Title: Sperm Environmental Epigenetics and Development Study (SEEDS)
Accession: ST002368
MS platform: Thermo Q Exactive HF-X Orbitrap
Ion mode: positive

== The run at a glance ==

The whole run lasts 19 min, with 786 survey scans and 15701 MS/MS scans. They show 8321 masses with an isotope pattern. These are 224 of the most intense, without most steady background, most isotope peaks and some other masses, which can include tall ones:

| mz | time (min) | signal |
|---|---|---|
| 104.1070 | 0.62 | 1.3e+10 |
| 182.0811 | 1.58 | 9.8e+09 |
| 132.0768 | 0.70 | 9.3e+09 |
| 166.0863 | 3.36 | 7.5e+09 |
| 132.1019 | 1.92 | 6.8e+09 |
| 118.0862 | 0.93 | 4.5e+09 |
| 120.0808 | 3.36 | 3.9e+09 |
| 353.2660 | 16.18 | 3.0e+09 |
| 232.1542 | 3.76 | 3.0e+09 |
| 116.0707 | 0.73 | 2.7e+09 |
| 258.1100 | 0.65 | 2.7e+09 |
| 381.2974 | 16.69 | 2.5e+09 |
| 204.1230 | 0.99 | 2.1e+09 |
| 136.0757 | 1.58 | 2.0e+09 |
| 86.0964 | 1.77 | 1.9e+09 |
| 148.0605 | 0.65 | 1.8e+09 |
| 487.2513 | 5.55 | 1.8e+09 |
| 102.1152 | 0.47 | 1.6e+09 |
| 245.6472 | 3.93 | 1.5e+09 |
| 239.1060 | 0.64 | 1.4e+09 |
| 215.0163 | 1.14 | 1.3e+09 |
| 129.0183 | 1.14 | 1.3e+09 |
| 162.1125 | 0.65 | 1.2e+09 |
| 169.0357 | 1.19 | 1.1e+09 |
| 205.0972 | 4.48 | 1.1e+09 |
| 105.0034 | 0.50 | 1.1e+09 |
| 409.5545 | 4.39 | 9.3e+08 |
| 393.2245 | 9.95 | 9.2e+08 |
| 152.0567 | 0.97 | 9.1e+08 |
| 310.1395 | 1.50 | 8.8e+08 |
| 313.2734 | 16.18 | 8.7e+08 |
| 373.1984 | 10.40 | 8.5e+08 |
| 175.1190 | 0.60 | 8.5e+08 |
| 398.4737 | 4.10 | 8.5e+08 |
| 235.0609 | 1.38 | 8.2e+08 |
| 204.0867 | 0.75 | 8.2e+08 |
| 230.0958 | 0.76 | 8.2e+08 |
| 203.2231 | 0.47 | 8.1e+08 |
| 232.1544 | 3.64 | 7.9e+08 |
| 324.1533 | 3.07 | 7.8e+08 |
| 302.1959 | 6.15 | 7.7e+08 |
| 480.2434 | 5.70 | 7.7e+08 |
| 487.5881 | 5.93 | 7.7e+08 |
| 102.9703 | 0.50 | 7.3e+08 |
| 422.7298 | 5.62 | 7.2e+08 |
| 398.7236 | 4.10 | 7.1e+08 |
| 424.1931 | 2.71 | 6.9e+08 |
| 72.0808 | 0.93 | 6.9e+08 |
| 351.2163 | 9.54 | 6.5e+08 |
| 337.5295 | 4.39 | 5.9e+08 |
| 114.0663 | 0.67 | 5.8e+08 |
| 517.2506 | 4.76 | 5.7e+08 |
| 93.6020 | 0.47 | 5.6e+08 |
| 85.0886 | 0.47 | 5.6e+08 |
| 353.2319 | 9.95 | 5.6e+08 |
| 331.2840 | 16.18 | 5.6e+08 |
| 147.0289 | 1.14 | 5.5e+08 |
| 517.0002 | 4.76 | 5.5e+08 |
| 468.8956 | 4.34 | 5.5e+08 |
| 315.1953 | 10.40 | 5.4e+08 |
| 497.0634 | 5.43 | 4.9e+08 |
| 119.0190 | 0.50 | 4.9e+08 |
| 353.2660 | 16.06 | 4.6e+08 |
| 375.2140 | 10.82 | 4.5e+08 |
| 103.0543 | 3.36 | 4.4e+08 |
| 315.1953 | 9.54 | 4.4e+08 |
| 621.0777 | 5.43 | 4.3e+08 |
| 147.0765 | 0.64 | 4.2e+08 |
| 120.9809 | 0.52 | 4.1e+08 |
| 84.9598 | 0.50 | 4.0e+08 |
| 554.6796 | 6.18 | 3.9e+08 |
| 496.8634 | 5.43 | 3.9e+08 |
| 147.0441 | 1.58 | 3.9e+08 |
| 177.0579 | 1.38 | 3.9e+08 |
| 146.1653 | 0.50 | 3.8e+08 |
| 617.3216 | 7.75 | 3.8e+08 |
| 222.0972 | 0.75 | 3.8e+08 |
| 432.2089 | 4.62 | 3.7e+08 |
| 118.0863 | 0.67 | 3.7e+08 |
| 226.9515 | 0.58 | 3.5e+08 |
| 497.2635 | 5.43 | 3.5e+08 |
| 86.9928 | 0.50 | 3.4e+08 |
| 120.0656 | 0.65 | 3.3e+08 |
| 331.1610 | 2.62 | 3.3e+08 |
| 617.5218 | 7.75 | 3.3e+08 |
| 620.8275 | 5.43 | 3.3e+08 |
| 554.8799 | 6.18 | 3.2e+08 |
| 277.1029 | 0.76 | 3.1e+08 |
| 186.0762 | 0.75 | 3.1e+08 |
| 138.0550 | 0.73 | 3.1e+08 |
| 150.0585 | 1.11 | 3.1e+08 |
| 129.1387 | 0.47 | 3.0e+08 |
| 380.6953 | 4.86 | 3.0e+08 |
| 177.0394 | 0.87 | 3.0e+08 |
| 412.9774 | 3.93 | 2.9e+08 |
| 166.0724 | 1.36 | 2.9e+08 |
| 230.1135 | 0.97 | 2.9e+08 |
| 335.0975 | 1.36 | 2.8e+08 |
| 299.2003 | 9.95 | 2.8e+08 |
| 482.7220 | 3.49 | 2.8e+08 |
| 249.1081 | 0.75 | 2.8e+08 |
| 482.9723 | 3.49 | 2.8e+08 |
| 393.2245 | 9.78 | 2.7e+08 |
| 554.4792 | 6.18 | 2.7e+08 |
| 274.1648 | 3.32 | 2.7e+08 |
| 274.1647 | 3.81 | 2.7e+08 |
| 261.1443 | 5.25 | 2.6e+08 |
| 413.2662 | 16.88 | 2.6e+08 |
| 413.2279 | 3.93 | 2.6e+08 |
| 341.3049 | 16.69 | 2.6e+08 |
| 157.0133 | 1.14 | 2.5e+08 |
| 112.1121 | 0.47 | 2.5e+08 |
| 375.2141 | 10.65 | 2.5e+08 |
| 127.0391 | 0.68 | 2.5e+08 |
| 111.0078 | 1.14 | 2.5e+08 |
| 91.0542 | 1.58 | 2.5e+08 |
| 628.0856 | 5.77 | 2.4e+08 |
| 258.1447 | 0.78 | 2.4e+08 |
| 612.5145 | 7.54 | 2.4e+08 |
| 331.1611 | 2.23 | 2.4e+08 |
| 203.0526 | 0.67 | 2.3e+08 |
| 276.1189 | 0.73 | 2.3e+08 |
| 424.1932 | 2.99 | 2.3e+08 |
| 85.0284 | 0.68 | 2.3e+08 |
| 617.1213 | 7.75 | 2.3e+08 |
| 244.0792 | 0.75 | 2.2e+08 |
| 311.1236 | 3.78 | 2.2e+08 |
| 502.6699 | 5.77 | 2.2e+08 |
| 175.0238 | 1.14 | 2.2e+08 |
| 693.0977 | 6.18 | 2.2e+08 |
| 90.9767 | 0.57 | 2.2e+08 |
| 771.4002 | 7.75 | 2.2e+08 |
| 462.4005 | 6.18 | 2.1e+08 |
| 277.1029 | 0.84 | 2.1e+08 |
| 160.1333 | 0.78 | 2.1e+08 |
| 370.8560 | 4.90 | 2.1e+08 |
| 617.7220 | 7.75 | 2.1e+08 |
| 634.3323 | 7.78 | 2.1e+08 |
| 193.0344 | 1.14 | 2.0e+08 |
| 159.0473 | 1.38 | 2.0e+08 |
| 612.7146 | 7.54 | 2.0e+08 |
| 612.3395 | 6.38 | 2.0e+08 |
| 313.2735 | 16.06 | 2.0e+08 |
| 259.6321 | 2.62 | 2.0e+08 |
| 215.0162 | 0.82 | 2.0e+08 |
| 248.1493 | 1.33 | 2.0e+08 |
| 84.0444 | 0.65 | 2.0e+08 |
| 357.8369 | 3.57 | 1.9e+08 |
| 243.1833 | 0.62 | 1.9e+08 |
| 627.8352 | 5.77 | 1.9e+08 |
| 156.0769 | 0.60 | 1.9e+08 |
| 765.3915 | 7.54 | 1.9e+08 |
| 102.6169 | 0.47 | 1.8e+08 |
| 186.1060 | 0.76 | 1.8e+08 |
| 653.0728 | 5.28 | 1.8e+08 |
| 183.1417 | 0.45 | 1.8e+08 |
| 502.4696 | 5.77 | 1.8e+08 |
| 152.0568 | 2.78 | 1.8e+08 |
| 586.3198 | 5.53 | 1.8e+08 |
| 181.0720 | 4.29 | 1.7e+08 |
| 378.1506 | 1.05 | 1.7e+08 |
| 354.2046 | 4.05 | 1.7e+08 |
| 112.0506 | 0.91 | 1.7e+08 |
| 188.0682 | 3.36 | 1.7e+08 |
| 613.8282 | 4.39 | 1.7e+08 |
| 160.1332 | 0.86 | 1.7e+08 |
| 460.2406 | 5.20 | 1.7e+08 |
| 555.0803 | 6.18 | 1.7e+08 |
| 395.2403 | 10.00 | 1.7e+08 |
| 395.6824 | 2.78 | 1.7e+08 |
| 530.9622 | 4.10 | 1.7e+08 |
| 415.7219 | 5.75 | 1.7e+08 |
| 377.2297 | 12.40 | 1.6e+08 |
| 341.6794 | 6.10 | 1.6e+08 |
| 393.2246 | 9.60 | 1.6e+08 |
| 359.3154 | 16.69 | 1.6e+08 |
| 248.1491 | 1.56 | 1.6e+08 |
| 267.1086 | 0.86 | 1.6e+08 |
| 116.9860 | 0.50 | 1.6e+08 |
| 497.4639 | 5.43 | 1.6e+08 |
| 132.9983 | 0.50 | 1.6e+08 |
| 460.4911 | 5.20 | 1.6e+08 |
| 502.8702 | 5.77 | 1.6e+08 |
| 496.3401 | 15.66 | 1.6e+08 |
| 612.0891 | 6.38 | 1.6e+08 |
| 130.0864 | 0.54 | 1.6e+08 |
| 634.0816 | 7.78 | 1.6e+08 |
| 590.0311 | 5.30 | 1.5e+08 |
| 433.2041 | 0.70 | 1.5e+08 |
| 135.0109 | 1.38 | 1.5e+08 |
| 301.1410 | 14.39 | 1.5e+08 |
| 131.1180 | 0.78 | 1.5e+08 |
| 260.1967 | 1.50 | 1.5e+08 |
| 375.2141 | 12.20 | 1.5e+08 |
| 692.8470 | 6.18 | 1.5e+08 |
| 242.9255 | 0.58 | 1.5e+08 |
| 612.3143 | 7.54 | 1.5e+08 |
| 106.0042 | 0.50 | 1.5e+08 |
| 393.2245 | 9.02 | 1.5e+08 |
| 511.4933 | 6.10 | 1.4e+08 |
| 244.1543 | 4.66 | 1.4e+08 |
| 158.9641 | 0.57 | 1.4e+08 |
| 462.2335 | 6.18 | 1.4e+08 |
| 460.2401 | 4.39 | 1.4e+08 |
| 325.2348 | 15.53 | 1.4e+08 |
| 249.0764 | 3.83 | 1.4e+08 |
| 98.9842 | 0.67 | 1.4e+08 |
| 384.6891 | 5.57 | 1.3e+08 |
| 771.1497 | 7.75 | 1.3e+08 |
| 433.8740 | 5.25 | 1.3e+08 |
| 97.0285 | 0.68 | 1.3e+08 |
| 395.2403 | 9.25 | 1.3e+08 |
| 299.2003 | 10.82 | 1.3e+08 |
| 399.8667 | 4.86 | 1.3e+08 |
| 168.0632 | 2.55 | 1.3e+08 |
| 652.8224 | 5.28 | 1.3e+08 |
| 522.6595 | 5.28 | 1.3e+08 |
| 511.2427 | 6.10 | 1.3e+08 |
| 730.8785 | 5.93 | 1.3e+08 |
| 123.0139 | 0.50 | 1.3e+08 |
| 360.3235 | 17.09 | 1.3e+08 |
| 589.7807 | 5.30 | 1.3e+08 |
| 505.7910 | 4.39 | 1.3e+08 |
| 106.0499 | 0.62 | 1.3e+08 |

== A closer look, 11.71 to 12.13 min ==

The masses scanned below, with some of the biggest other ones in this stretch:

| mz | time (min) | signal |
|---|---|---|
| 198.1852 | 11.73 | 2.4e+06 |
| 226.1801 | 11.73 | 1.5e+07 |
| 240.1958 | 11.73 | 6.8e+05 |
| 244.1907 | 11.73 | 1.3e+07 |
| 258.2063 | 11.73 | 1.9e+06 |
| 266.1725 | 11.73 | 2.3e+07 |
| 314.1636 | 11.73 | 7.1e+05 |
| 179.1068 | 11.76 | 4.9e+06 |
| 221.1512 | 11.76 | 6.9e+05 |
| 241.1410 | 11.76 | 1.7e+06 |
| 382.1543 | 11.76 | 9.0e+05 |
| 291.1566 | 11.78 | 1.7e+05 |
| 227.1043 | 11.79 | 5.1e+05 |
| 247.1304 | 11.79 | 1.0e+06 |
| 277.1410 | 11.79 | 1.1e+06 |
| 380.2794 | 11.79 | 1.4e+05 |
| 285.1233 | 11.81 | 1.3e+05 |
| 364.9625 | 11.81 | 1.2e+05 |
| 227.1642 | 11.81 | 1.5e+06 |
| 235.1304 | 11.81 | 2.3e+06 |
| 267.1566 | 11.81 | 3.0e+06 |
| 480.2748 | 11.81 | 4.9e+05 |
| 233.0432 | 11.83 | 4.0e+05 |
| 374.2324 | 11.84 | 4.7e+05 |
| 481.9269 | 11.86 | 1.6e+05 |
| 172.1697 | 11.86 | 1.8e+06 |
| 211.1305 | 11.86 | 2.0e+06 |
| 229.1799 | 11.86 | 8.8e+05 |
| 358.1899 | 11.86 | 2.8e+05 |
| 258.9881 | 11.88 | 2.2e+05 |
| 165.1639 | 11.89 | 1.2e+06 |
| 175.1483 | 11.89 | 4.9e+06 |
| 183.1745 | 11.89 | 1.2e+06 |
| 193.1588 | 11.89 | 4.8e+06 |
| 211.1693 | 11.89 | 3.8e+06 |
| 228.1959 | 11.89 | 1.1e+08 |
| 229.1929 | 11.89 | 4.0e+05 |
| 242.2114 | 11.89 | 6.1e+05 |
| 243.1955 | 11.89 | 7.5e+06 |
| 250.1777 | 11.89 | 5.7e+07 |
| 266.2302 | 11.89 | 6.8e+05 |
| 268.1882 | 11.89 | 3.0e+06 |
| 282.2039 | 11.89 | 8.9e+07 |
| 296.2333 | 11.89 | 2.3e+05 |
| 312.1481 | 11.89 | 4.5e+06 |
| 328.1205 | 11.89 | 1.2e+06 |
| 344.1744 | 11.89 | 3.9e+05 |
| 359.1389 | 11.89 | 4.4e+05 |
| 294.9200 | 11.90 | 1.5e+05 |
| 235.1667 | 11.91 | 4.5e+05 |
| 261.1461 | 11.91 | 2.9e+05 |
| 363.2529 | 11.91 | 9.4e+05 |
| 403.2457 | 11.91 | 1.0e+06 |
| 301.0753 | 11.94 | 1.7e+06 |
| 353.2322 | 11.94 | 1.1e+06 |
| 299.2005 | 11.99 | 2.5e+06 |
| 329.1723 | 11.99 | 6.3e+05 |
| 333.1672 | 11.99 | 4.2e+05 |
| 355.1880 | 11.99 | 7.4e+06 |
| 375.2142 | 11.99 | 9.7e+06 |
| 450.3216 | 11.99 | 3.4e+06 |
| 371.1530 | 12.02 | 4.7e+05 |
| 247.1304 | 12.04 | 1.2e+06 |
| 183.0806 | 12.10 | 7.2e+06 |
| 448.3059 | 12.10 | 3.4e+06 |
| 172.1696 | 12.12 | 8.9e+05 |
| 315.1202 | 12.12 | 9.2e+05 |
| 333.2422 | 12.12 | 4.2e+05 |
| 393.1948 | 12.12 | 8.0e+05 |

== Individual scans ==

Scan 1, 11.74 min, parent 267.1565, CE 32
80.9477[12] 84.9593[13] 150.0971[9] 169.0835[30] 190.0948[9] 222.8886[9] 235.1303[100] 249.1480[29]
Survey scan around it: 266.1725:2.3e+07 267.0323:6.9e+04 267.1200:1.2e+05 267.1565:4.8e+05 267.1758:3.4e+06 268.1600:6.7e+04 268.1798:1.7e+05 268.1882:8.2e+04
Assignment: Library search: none. No formula scored well. Losses from the precursor: CH4O to 235.1303. The spectrum may be mixed.

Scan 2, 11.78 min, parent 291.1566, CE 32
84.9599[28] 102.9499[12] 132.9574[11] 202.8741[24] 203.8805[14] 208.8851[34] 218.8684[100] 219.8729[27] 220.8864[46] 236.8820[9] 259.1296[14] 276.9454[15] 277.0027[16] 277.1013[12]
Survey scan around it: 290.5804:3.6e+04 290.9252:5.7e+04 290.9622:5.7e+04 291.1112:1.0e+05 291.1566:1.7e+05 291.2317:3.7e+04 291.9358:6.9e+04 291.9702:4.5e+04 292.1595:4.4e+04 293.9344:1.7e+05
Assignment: Likely inorganic or metal-containing ion. The spectrum may be mixed.

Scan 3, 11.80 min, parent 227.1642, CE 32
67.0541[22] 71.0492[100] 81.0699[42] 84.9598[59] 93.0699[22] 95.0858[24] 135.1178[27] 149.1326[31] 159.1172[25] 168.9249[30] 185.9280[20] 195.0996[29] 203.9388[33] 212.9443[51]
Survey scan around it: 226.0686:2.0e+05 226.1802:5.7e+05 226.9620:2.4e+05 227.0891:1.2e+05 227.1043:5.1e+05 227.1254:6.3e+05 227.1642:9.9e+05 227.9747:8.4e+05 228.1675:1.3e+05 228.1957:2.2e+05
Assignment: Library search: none. No formula scored well. Fragments with one fitting formula: 149.1326 C11H17+, 95.0858 C7H11+, 93.0699 C7H9+, 81.0699 C6H9+, 71.0492 C4H7O+. The spectrum may be mixed.

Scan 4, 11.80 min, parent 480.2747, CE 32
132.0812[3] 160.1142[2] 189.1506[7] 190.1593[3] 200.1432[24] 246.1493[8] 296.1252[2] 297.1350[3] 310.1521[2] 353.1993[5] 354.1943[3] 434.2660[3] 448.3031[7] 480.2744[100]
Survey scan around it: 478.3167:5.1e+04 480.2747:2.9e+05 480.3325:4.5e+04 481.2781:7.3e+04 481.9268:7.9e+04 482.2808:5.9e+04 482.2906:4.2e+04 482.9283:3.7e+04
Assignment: Likely formula C29H37NO5 ([M+H]+, ion C29H38NO5+).

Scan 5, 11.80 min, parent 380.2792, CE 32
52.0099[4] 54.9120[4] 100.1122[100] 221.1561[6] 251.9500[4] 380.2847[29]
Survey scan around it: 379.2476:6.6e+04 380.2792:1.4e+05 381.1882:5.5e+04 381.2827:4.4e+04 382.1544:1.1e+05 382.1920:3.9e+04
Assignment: Best ion formula, uncertain: C22H38NO4+.

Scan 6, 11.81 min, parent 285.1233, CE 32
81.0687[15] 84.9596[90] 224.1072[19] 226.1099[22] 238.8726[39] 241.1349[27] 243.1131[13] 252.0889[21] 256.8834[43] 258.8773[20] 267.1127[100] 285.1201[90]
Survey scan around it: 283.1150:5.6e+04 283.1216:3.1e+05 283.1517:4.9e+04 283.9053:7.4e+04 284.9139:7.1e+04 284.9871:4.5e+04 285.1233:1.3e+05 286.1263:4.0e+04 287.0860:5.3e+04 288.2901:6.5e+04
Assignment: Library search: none. No formula scored well. Losses from the precursor: H2O to 267.1127, C2H2O to 243.1131.

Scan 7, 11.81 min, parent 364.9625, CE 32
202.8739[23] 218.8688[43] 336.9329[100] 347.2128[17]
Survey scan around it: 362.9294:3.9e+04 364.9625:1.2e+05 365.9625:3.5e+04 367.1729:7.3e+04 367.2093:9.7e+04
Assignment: Likely inorganic or metal-containing ion.

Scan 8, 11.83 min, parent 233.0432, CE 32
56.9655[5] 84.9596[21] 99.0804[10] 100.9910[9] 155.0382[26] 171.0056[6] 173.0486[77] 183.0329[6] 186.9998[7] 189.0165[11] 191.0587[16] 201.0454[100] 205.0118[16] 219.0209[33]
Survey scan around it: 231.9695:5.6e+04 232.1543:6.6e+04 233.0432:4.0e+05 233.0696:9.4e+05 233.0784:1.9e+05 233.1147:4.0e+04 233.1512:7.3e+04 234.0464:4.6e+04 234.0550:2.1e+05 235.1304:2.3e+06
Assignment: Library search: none. No formula scored well. The spectrum may be mixed.

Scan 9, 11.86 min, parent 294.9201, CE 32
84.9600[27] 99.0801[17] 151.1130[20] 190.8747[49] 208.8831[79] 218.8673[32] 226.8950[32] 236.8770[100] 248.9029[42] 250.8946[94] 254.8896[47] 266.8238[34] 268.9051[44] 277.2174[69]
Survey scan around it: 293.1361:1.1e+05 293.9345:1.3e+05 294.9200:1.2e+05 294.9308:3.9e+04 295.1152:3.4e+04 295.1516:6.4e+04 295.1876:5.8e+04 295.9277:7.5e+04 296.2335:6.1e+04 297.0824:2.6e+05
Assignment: Likely inorganic or metal-containing ion. A better scan would help confirm this. The spectrum may be mixed.

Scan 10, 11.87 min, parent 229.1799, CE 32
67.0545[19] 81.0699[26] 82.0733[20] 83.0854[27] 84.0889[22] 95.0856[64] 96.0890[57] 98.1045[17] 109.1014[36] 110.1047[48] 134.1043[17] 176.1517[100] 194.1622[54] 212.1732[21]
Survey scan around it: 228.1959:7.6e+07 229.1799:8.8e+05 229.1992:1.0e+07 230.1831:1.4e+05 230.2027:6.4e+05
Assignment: Peaks explained: 109.1014 C8H13+, 95.0856 C7H11+. Likely formula C13H24O3 ([M+H]+, ion C13H25O3+). Some main peaks are unassigned, so the spectrum may be mixed. The spectrum may be mixed.

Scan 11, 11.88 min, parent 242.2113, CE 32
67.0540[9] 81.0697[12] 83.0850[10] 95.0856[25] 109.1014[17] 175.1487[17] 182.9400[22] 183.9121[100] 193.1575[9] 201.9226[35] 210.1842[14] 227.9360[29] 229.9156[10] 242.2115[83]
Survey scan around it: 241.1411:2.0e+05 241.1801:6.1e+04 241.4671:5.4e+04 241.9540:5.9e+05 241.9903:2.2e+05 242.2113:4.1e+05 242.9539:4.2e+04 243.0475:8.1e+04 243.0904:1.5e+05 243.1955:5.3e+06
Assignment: Ion formula C14H28NO2+; adduct and structure open. A better scan would help confirm this. Some main peaks are unassigned, so the spectrum may be mixed. The spectrum may be mixed.

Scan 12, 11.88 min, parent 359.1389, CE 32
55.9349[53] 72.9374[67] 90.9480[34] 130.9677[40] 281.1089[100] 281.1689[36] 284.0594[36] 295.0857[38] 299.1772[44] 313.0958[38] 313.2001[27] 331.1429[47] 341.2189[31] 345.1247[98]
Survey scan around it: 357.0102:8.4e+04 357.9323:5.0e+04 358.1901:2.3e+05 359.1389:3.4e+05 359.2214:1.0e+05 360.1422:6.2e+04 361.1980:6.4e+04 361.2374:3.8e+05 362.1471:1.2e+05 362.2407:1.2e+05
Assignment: Reads as iron adduct ion (FeC16H28N2O2Na+).

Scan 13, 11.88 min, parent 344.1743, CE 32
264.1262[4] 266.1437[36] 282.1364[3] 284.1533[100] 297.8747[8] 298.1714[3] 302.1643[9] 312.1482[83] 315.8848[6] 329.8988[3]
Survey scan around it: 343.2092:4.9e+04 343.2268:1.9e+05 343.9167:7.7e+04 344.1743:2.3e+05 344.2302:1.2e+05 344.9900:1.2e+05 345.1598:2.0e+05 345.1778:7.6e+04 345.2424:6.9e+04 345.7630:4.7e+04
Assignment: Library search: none. No formula scored well. Losses from the precursor: CH4O to 312.1482, C2H4O2 to 284.1533.

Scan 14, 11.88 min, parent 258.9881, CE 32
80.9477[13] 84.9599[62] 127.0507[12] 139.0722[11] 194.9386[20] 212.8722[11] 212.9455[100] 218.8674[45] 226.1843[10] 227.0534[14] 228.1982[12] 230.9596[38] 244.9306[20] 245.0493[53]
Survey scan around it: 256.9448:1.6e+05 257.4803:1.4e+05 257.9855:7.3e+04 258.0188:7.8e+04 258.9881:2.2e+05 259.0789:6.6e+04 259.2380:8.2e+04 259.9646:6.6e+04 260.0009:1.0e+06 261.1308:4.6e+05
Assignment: Likely inorganic or metal-containing ion.

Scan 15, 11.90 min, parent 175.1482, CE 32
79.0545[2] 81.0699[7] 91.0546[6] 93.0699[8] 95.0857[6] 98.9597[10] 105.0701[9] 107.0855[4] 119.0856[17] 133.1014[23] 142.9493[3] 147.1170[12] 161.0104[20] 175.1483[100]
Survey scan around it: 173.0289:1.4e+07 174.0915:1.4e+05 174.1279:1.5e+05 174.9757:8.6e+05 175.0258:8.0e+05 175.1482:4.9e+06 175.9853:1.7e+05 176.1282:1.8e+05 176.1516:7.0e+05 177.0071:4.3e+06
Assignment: Assigned ions: 147.1170 C11H15+, 133.1014 C10H13+, 119.0856 C9H11+, 105.0701 C8H9+, 93.0699 C7H9+, 81.0699 C6H9+. Ion formula C13H19+; adduct and structure open.

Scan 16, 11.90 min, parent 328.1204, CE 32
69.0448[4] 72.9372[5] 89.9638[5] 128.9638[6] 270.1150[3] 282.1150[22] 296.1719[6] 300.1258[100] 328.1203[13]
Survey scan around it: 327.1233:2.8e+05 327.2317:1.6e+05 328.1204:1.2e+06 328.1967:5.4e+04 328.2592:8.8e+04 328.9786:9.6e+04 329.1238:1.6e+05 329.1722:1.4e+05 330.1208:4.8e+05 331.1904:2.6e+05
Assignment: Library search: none. No formula scored well. Losses from the precursor: CO to 300.1258, CH2O2 to 282.1150.

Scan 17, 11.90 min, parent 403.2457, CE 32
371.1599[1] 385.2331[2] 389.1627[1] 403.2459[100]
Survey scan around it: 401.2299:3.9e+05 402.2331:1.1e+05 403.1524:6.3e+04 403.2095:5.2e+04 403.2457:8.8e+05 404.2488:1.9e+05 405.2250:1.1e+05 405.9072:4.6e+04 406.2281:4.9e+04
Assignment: Best ion formula, uncertain: C22H36NaO5+. A better scan would help confirm this.

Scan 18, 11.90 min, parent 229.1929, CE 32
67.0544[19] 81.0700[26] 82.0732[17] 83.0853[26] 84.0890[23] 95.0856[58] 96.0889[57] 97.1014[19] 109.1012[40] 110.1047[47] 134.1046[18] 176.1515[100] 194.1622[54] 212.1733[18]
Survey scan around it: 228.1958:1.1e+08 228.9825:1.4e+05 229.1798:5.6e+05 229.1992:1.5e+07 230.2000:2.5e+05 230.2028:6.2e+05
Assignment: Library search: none. No formula scored well. Fragments with one fitting formula: 109.1012 C8H13+, 95.0856 C7H11+, 83.0853 C6H11+, 81.0700 C6H9+, 67.0544 C5H7+. The spectrum may be mixed.

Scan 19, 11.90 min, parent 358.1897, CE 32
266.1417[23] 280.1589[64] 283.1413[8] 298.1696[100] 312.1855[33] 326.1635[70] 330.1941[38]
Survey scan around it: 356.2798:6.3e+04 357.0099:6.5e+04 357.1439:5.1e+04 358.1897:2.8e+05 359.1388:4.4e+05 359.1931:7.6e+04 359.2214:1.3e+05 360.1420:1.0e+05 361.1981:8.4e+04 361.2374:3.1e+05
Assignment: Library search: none. No formula scored well. Losses from the precursor: CO to 330.1941, CH4O to 326.1635, CH2O2 to 312.1855, C2H4O2 to 298.1696.

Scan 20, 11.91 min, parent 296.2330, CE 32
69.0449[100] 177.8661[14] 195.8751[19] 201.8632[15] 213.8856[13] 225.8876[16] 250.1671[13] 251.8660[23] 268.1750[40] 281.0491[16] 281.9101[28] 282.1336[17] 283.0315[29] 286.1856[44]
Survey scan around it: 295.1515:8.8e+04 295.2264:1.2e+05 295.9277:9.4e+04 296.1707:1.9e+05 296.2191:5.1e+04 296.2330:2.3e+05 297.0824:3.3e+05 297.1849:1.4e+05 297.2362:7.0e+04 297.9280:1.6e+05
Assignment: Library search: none. No formula scored well. Fragments with one fitting formula: 69.0449 C3H5N2+. The spectrum may be mixed.

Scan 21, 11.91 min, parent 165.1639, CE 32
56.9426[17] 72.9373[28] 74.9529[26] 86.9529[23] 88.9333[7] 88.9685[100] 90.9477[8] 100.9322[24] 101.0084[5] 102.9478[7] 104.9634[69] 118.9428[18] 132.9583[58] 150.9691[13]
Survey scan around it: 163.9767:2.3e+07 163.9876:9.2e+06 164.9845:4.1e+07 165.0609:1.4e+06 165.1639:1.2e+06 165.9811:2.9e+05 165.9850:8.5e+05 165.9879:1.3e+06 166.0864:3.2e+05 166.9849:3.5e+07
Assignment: Ion formula C12H21+; adduct and structure open. This ion alone may not settle the call. Some main peaks are unassigned, so the spectrum may be mixed. The spectrum may be mixed.

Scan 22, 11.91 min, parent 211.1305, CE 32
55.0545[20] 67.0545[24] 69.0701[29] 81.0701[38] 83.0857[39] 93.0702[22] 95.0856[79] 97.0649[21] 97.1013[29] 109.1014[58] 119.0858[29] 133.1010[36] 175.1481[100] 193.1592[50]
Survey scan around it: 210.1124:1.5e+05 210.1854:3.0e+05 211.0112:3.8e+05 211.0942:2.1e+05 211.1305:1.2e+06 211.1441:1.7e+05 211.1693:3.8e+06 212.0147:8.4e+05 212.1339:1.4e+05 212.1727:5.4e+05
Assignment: Peaks explained: 109.1014 C8H13+, 95.0856 C7H11+, 83.0857 C6H11+. Best ion formula, uncertain: C10H20NaO3+. The spectrum may be mixed.
Ranked candidates for C10H20O3 [M+Na]+: 3-Hydroxydecanoic acid, CCCCCCCC(O)CC(=O)O 0.08 | 10-Hydroxydecanoic acid, O=C(O)CCCCCCCCCO 0.06 | 2-hydroxydecanoic acid, CCCCCCCCC(O)C(=O)O 0.04 | something else 0.82

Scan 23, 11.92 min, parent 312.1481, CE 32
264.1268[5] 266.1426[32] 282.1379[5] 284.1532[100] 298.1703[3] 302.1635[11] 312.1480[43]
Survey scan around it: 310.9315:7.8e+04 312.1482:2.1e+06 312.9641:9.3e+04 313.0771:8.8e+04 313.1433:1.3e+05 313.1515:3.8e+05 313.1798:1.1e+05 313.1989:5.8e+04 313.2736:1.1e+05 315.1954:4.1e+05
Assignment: Reads as calcium adduct ion (CaC14H26NO4+).

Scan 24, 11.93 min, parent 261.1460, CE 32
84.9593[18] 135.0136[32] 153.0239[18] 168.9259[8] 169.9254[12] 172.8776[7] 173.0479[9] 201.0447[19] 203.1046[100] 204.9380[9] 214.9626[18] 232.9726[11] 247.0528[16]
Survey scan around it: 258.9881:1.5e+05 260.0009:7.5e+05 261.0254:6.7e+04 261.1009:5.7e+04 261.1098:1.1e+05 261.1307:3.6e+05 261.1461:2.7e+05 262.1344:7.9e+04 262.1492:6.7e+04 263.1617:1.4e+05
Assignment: Best ion formula, uncertain: C14H22NaO3+. This ion alone may not settle the call. The spectrum may be mixed.

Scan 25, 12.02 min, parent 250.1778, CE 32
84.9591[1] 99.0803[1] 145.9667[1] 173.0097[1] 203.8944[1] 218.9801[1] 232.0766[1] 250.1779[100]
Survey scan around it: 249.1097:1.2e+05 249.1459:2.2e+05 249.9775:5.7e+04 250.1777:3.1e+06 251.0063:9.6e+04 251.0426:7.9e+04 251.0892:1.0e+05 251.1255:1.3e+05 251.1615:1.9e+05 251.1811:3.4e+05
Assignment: Ion formula C13H25NNaO2+; adduct and structure open. This ion alone may not settle the call.

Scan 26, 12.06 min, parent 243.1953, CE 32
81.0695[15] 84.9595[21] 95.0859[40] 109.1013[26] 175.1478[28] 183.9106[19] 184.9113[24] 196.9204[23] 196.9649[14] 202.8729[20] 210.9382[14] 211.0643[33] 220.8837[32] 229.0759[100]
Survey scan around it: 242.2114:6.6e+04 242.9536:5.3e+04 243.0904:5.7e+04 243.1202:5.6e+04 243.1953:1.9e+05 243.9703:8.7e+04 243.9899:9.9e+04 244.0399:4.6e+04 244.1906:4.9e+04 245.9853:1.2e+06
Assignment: Ion formula C14H27O3+; adduct and structure open. A better scan would help confirm this. Some main peaks are unassigned, so the spectrum may be mixed. The spectrum may be mixed.

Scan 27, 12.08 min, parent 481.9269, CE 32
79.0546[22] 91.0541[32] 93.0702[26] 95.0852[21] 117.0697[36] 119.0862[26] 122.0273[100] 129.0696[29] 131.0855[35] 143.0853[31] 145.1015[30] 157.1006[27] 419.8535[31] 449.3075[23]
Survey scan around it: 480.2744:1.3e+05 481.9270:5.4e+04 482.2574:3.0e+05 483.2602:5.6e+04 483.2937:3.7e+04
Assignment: Likely inorganic or metal-containing ion. A better scan would help confirm this. The spectrum may be mixed.

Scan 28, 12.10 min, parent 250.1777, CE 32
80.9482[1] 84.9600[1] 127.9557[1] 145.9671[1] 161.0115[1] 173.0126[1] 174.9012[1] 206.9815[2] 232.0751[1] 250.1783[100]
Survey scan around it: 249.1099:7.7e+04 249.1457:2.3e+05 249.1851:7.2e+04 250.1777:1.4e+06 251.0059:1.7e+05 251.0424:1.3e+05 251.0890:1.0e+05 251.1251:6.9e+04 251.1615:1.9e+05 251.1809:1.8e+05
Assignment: Ion formula C13H25NNaO2+; adduct and structure open. This ion alone may not settle the call.

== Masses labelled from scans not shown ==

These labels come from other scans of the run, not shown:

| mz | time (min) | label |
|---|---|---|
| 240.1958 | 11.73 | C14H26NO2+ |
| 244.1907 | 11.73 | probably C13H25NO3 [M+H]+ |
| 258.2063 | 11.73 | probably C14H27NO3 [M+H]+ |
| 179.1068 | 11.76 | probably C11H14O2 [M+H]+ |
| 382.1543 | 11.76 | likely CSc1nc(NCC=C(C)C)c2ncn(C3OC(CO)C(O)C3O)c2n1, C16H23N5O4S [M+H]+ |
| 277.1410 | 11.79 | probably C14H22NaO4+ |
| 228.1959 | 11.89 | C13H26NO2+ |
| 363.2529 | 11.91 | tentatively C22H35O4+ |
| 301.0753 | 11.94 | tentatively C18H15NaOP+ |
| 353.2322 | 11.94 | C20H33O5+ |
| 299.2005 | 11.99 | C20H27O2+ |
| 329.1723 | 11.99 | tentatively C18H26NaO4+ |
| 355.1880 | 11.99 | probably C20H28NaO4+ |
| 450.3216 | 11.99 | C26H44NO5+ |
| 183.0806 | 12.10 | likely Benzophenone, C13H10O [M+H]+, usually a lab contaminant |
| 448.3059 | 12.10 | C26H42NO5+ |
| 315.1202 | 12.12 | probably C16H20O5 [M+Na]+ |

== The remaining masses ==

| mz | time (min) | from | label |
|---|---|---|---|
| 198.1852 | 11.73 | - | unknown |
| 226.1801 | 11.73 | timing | probably [M+H-H2O]+ of the molecule that gives 244.1907 (C13H25NO3) |
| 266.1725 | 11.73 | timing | probably [M+Na]+ of the molecule that gives 244.1907 (C13H25NO3) |
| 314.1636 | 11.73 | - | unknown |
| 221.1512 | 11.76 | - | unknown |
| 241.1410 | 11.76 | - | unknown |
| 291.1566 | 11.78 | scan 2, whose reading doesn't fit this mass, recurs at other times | unknown (perhaps background, or a peak's tail) |
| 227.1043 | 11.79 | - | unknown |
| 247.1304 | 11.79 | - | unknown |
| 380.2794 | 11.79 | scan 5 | tentatively C22H38NO4+ |
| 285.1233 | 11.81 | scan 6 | unknown |
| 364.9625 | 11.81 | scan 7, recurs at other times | probably an inorganic or metal-containing ion (perhaps background, or a peak's tail) |
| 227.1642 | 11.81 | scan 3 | unknown |
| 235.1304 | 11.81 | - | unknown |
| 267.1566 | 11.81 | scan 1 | unknown |
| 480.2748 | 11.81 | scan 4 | probably C29H37NO5 [M+H]+ |
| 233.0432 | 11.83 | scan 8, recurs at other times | unknown (perhaps background, or a peak's tail) |
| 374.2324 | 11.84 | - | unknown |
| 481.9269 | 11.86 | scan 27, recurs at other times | probably an inorganic or metal-containing ion (perhaps background, or a peak's tail) |
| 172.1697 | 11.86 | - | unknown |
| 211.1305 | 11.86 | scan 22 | tentatively C10H20NaO3+ (the spectrum may be mixed) |
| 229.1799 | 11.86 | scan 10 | probably C13H24O3 [M+H]+ (the spectrum may be mixed) |
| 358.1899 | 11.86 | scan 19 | unknown |
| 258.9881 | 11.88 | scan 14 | probably an inorganic or metal-containing ion |
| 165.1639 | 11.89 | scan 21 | probably C12H21+ (the spectrum may be mixed) |
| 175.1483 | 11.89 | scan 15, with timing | probably [M+H-2H2O]+ of the molecule that gives 228.1959 (C13H22O2) |
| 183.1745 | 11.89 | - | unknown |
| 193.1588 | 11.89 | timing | probably [M+H-H2O]+ of the molecule that gives 228.1959 (C13H22O2) |
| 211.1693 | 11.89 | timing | probably [M+H-H2O]+ of the molecule that gives 229.1799 (C13H24O3) |
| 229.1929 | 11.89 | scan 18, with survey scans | probably an isotope peak of 228.1959 |
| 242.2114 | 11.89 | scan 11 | probably C14H28NO2+ (the spectrum may be mixed) |
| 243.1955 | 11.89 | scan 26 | probably C14H27O3+ (the spectrum may be mixed) |
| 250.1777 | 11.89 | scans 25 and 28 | probably C13H25NNaO2+ |
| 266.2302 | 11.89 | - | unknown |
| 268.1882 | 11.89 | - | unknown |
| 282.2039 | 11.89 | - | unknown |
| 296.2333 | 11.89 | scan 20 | unknown |
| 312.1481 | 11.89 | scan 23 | probably a calcium adduct ion |
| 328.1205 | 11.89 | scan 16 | unknown |
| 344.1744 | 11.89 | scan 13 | unknown |
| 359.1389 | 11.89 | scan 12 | probably an iron adduct ion |
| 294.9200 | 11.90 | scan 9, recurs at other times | probably an inorganic or metal-containing ion (perhaps background, or a peak's tail) |
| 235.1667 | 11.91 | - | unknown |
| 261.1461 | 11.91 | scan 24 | tentatively C14H22NaO3+ (the spectrum may be mixed) |
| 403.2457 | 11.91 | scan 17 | tentatively C22H36NaO5+ |
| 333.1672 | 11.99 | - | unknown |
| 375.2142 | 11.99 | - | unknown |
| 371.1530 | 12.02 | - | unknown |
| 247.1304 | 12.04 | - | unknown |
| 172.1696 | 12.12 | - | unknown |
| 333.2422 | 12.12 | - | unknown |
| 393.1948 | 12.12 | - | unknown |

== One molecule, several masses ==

- At 11.73 min, 3 masses probably come from one molecule, C13H25NO3: 244.1907 [M+H]+, 266.1725 [M+Na]+ and 226.1801 [M+H-H2O]+.
- At 11.86 min, 2 masses probably come from one molecule, C13H24O3: 229.1799 [M+H]+ and 211.1693 [M+H-H2O]+.
- At 11.89 min, 3 masses probably come from one molecule, C13H22O2: 228.1959 [M+NH4]+, 193.1588 [M+H-H2O]+ and 175.1483 [M+H-2H2O]+.